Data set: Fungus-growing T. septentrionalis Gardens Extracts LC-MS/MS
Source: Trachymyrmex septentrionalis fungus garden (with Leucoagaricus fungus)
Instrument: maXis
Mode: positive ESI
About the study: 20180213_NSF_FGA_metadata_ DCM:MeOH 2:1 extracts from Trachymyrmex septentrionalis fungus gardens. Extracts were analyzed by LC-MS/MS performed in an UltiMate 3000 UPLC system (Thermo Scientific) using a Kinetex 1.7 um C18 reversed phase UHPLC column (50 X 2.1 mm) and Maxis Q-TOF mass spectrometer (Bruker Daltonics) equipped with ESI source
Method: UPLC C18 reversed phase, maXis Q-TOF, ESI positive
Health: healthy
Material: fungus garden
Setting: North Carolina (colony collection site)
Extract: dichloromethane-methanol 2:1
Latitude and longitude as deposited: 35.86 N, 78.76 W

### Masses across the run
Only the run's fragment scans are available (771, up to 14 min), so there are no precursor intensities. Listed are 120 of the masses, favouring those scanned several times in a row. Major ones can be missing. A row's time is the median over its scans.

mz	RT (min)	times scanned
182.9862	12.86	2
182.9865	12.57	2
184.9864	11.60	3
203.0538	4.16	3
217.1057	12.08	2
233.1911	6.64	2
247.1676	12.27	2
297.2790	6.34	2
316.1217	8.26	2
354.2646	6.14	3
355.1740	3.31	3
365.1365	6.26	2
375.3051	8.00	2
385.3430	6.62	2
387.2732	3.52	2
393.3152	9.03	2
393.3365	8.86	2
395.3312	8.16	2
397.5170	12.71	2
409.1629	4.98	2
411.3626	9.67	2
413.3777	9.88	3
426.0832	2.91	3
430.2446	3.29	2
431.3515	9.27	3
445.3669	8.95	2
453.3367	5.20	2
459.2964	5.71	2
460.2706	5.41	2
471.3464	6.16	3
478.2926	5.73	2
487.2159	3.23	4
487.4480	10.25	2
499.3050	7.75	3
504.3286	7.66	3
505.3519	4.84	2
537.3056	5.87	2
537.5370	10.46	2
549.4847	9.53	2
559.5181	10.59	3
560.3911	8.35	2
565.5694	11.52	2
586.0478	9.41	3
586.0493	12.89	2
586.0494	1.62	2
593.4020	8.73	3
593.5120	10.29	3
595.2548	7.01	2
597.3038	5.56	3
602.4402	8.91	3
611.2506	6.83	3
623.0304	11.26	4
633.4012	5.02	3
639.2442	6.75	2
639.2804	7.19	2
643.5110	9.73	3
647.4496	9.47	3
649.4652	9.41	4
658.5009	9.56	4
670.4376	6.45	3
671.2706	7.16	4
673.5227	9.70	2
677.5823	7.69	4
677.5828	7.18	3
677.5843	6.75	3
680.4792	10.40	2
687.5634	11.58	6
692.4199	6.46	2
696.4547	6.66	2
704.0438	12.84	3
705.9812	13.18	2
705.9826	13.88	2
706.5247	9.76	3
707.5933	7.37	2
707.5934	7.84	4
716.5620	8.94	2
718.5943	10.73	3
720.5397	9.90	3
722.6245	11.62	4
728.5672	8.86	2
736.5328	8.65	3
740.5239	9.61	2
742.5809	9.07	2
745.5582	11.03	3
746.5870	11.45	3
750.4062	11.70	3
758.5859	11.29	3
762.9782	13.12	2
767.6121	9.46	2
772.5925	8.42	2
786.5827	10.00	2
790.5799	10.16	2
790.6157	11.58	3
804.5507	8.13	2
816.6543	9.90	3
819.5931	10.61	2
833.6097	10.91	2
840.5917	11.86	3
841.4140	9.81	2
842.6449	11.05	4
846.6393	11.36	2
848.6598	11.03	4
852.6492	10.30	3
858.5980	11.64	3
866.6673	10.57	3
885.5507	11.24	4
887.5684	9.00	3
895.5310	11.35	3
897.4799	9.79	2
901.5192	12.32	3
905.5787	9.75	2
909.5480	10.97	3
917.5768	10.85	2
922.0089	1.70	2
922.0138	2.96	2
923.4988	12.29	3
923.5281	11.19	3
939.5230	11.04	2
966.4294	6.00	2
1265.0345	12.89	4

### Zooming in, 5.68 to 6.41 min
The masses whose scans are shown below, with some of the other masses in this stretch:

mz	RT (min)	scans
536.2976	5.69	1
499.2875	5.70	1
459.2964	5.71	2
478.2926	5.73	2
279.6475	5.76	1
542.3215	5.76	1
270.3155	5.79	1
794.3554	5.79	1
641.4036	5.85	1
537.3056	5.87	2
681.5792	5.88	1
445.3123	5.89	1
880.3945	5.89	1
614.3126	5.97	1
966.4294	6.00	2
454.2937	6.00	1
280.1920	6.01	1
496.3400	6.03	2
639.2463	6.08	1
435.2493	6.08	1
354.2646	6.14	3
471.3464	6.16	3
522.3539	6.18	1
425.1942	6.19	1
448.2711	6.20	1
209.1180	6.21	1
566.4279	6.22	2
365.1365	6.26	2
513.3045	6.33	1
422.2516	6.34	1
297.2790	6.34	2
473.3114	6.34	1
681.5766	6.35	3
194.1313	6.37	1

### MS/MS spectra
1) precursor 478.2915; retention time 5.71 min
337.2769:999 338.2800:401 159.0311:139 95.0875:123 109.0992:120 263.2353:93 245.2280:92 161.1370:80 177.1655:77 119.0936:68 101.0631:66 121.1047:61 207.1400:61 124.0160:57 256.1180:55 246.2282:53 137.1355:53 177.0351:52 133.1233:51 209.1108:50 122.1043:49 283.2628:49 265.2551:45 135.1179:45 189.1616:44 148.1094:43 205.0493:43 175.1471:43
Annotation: [M+H]+ of LPE 18:2, C23H44NO7P (rule-based lipid annotation).
Peaks:
124.0160 C2H7NO3P+
133.1233 C7H17O2+
135.1179 C10H15+
159.0311 C9H5NO2+•
175.1471 C13H19+
205.0493 C11H9O4+
245.2280 C18H29+
263.2353 C18H31O+
283.2628 C18H35O2+

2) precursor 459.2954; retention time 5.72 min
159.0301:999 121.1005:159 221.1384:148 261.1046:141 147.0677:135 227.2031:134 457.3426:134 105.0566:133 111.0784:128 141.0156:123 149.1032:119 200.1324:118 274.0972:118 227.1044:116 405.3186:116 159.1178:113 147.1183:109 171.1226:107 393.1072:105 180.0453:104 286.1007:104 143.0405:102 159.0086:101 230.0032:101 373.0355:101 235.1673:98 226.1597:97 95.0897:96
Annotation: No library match. No formula scored well. Fragments with one fitting formula: 159.1178 C12H15+.

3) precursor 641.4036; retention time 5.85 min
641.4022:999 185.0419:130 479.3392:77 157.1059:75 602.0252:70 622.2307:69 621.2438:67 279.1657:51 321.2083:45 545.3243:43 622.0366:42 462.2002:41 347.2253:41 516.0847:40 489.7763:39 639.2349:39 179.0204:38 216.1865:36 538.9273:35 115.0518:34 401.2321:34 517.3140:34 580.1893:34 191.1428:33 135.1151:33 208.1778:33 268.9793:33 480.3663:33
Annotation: Tentative composition C36H58NaO8+. A better scan would help confirm this.

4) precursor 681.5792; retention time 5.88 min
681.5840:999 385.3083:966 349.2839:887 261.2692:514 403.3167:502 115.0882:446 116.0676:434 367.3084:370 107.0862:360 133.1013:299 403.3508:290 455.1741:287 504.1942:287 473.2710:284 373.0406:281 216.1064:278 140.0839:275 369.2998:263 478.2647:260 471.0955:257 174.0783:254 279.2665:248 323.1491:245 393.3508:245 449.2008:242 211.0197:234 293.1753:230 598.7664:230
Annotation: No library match. No formula scored well. Fragments with one fitting formula: 133.1013 C10H13+, 107.0862 C8H11+.

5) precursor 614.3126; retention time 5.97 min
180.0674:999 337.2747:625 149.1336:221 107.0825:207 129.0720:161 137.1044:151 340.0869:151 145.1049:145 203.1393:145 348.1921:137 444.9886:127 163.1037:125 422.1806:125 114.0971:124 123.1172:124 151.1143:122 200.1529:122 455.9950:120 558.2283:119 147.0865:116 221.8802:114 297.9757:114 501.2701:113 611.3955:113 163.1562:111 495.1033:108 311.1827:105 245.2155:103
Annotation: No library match. No formula scored well. Fragments with one fitting formula: 163.1562 C6H19N4O+, 149.1336 C11H17+, 123.1172 C9H15+.

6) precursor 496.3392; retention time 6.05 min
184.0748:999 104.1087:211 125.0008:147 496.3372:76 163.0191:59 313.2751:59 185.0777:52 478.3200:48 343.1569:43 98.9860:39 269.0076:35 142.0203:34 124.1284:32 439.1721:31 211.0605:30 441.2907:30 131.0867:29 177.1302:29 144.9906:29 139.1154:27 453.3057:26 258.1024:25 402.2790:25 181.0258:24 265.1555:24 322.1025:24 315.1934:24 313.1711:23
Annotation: The ion is C24H51NO7P+. (p = 0.99). Class: Glycerophospholipids.
Peaks:
125.0008 C2H6O4P+
313.2751 C19H37O3+
496.3372 precursor

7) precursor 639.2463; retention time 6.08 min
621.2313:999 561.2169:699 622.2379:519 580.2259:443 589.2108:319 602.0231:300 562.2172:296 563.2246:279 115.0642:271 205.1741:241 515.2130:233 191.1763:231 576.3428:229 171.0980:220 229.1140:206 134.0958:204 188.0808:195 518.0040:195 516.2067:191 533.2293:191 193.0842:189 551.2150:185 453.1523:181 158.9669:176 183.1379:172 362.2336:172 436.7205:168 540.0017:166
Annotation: Tentative composition C35H35N4O8+.

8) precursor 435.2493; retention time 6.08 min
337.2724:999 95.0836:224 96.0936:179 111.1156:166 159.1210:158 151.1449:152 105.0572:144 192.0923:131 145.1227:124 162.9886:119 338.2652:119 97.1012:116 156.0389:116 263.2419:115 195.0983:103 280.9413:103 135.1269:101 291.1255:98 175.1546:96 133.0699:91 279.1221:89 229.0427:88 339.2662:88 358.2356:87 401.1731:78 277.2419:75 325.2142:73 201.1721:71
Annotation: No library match. No formula scored well. Neutral losses: H3PO4 to 337.2724. Fragments with one fitting formula: 97.1012 C7H13+.

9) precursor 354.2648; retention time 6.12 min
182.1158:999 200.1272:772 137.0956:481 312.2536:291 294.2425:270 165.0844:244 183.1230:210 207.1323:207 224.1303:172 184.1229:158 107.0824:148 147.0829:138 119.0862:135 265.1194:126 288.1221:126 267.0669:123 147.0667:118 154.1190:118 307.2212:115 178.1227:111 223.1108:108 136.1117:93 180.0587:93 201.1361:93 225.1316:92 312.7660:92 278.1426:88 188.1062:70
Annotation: Ion C20H36NO4+, likely [M+H]+ of C20H35NO4; structure open.

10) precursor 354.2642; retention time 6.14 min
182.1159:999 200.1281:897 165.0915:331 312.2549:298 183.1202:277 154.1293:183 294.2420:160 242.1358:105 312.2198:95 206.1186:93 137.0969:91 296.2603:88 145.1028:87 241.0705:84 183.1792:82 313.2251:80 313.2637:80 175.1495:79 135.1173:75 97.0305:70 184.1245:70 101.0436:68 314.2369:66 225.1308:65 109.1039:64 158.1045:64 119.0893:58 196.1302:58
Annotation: Ion C20H36NO4+, likely [M+H]+ of C20H35NO4; structure open. (p = 0.84).
Peaks:
135.1173 C10H15+
137.0969 C9H13O+
165.0915 C10H13O2+
175.1495 C13H19+
200.1281 C10H18NO3+
294.2420 C18H32NO2+ loss of C2H4O2
296.2603 C18H34NO2+ loss of C2H2O2
312.2549 C18H34NO3+ loss of C2H2O

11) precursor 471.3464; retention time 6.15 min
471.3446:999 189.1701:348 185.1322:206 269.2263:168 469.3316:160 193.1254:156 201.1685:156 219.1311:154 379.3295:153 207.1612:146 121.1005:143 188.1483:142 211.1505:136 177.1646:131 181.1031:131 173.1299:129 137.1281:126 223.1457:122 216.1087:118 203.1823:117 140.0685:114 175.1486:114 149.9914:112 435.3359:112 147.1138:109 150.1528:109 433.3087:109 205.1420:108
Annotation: The ion is C30H47O4+. A better scan would help confirm this. Much of the strong signal is not assigned to this ion.

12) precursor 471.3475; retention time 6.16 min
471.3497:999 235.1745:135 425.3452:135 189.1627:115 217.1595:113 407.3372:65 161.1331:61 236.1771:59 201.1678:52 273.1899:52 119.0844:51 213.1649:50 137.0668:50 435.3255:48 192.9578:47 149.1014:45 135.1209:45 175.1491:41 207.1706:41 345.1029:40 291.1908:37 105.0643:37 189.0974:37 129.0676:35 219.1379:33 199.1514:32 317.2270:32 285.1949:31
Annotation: The ion is C30H47O4+.

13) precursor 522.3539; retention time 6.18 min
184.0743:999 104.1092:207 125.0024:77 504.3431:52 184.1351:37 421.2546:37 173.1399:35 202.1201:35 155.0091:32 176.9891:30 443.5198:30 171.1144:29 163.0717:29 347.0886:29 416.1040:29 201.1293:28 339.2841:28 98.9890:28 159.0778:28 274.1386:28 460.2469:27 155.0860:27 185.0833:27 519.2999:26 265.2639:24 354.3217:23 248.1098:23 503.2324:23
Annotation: The ion is C26H53NO7P+. (p = 1.00). Class: Glycerophospholipids.
Peaks:
184.0743 C5H15NO4P+
504.3431 C26H51NO6P+ loss of H2O

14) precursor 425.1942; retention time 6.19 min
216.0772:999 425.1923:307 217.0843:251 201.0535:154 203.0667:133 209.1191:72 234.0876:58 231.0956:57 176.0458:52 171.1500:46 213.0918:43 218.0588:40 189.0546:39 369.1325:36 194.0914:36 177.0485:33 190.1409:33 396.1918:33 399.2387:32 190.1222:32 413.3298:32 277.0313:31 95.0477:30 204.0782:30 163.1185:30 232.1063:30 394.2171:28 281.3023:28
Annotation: Ion C23H30NaO6+, likely [M+Na]+ of C23H30O6; structure open. (p = 0.93). Class: Benzene and substituted derivatives.
Peaks:
203.0667 C10H12NaO3+
209.1191 C12H17O3+
213.0918 C14H13O2+
217.0843 C11H14NaO3+
425.1923 precursor
Ranked candidates for C23H30O6 [M+Na]+:
C=CCc1cc(OC)c(OC(C)Cc2cc(OC)c(OC)c(OC)c2)c(OC)c1, p=48%
C=CCc1cc(OC)c(OC(C)C(OCC)c2ccc(O)c(OC)c2)c(OC)c1, p=9%
none of these, p=43%

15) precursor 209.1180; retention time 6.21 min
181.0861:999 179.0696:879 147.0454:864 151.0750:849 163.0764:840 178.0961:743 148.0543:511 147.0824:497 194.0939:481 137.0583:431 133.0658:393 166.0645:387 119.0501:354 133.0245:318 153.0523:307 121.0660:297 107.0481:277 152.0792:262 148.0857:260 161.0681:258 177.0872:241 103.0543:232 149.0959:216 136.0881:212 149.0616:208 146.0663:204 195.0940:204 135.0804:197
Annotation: The ion is C12H17O3+. (p = 1.00).
Peaks:
103.0543 C8H7+
107.0481 C7H7O+
119.0501 C8H7O+ loss of C4H10O2
121.0660 C8H9O+ loss of C4H8O2
133.0658 C9H9O+ loss of C3H8O2
135.0804 C9H11O+ loss of C3H6O2
136.0881 C9H12O+•
147.0454 C9H7O2+
149.0959 C10H13O+ loss of C2H4O2
151.0750 C9H11O2+ loss of C3H6O
163.0764 C10H11O2+ loss of C2H6O
179.0696 C10H11O3+ loss of C2H6
181.0861 C10H13O3+ loss of C2H4
194.0939 C11H14O3+•
Ranked candidates for C12H16O3 [M+H]+:
Isoelemicin, CC=Cc1cc(OC)c(OC)c(OC)c1, p=42%
alpha-Asarone, CC=Cc1cc(OC)c(OC)cc1OC, p=17%
none of these, p=41%

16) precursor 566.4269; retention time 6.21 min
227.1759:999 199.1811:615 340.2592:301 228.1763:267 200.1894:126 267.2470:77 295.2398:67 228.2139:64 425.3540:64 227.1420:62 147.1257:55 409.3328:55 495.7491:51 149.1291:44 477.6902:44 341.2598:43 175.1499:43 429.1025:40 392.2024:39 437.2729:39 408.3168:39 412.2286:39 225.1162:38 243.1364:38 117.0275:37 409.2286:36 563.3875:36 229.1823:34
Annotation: Ion C30H56N5O5+, likely [M+H]+ of C30H55N5O5; structure open. (p = 0.94). Class: Carboxylic acids and derivatives.
Peaks:
149.1291 C6H17N2O2+
199.1811 C11H23N2O+
227.1759 C12H23N2O2+
228.1763 C16H22N+
295.2398 C17H31N2O2+
340.2592 C18H34N3O3+
409.3328 C25H45O4+
425.3540 C28H45N2O+
Ranked candidates for C30H55N5O5 [M+H]+:
CC(C)CC1NC(=O)C(CC(C)C)NC(=O)C(CC(C)C)NC(=O)C(CC(C)C)NC(=O)C(CC(C)C)NC1=O, p=19%
Viscumamide, CCC(C)C1NC(=O)C(CC(C)C)NC(=O)C(C(C)CC)NC(=O)C(CC(C)C)NC(=O)C(CC(C)C)NC1=O, p=13%
Clavatustide C, CCC(C)C1NC(=O)C(CC(C)C)NC(=O)C(CC(C)C)NC(=O)C(CC(C)C)NC(=O)C(C(C)CC)NC1=O, p=7%
Cyclo-(L-Ile-Leu-Leu-Leu-Leu), CCC(C)C1NC(=O)C(CC(C)C)NC(=O)C(CC(C)C)NC(=O)C(CC(C)C)NC(=O)C(CC(C)C)NC1=O, p=7%
none of these, p=54%

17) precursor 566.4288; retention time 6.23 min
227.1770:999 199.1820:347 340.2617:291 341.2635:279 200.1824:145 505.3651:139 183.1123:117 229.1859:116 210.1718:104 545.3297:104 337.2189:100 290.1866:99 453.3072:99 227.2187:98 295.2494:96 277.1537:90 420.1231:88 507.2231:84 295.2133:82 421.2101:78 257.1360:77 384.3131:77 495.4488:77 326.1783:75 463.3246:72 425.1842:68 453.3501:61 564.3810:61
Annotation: Ion C30H56N5O5+, likely [M+H]+ of C30H55N5O5; structure open. A better scan would help confirm this. (p = 0.92).
Peaks:
183.1123 C9H15N2O2+
199.1820 C11H23N2O+
210.1718 C10H20N5+
227.1770 C12H23N2O2+
277.1537 C15H21N2O3+
290.1866 C16H24N3O2+
295.2133 C15H27N4O2+
295.2494 C16H31N4O+
340.2617 C18H34N3O3+
384.3131 C22H42NO4+
453.3072 C23H41N4O5+
453.3501 C29H45N2O2+
463.3246 C25H43N4O4+
505.3651 C29H49N2O5+ loss of CH7N3
Ranked candidates for C30H55N5O5 [M+H]+:
CC(C)CC1NC(=O)C(CC(C)C)NC(=O)C(CC(C)C)NC(=O)C(CC(C)C)NC(=O)C(CC(C)C)NC1=O, p=17%
Viscumamide, CCC(C)C1NC(=O)C(CC(C)C)NC(=O)C(C(C)CC)NC(=O)C(CC(C)C)NC(=O)C(CC(C)C)NC1=O, p=12%
Clavatustide C, CCC(C)C1NC(=O)C(CC(C)C)NC(=O)C(CC(C)C)NC(=O)C(CC(C)C)NC(=O)C(C(C)CC)NC1=O, p=7%
Cyclo-(L-Ile-Leu-Leu-Leu-Leu), CCC(C)C1NC(=O)C(CC(C)C)NC(=O)C(CC(C)C)NC(=O)C(CC(C)C)NC(=O)C(CC(C)C)NC1=O, p=6%
none of these, p=58%

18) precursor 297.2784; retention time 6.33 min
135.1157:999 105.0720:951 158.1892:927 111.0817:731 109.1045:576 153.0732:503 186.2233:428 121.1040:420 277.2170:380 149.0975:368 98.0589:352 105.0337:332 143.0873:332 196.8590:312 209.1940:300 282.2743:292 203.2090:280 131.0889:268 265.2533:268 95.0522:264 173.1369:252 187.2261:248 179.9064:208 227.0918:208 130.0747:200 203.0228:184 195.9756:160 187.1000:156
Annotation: Tentative composition C19H37O2+. Much of the strong signal is not assigned to this ion.

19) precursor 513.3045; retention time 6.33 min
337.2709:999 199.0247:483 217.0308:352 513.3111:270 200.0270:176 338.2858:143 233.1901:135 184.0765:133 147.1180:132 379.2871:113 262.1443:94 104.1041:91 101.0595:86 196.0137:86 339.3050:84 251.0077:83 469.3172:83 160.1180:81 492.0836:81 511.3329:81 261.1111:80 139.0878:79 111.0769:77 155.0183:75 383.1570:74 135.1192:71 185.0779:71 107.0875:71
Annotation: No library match. No formula scored well. Neutral losses: C6H8O6 to 337.2709. Fragments with one fitting formula: 147.1180 C11H15+, 139.0878 C7H11N2O+.

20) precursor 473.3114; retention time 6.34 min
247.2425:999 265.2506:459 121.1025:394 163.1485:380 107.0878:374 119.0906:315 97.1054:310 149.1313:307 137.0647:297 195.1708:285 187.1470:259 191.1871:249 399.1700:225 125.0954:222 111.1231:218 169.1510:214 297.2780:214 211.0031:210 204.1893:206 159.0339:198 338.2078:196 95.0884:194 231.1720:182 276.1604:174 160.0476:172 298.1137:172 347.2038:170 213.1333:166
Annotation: Tentative composition C25H45O8+.

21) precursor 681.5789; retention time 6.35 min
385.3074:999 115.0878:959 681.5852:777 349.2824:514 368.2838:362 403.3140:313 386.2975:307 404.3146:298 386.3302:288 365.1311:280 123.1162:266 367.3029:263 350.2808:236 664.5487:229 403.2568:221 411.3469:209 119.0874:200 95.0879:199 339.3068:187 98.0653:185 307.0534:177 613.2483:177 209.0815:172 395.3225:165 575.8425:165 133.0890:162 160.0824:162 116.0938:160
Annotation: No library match. No formula scored well. Fragments with one fitting formula: 115.0878 C5H11N2O+.

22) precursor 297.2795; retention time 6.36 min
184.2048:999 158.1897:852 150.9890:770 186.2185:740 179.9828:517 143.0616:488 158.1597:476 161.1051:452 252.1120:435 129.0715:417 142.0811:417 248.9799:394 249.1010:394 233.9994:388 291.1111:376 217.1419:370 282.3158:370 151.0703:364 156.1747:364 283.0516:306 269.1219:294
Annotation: Tentative composition C19H37O2+. A better scan would help confirm this. Much of the strong signal is not assigned to this ion.

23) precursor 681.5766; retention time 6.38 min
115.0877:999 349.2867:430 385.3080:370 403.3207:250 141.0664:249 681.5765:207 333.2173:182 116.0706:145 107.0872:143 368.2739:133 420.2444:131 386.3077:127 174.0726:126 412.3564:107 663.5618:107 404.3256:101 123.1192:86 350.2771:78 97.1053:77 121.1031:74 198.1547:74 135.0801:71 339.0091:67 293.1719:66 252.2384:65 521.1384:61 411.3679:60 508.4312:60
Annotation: Tentative composition C40H77N2O6+. (p = 0.68).
Peaks:
115.0877 C5H11N2O+
116.0706 C5H10NO2+
135.0801 C9H11O+
141.0664 C6H9N2O2+
293.1719 C12H25N2O6+
333.2173 C19H29N2O3+
368.2739 C25H36O2+•
385.3080 C21H41N2O4+
681.5765 precursor
Ranked candidates for C40H76N2O6 [M+H]+:
CCCCCCCCCCCCCC(CC(=O)NC(CCCN)C(=O)O)OC(=O)C(O)CCCCCCCCC1CC1CCCCCC, p=29%
CCCCCCCCCCCCCC(CC(=O)NC(CCCN)C(=O)O)OC(=O)CC(O)CCCCCCCC1CC1CCCCCC, p=5%
none of these, p=66%

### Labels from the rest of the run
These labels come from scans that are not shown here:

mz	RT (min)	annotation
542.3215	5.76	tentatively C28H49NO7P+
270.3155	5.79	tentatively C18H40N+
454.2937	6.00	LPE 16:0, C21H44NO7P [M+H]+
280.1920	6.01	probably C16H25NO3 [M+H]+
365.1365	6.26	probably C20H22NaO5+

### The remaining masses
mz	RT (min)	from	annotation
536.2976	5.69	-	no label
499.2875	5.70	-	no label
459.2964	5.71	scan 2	no label
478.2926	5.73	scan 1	LPE 18:2, C23H44NO7P [M+H]+
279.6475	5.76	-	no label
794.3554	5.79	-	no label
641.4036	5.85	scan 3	tentatively C36H58NaO8+
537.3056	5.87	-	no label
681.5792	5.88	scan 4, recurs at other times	no label (perhaps background, or a peak's tail)
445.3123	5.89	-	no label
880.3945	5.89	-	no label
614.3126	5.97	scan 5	no label
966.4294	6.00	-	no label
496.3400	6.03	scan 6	C24H51NO7P+
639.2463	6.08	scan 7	tentatively C35H35N4O8+
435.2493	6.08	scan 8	no label
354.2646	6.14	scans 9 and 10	probably C20H35NO4 [M+H]+
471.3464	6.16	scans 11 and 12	probably C30H47O4+ (the spectrum may be mixed)
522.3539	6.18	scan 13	C26H53NO7P+
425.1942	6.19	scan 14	probably C23H30O6 [M+Na]+
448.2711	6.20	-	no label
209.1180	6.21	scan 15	C12H17O3+
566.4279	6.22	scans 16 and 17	probably C30H55N5O5 [M+H]+
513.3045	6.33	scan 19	no label
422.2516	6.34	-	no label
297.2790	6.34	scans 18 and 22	tentatively C19H37O2+ (the spectrum may be mixed)
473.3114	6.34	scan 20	tentatively C25H45O8+
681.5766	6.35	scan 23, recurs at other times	tentatively C40H77N2O6+ (perhaps background, or a peak's tail)
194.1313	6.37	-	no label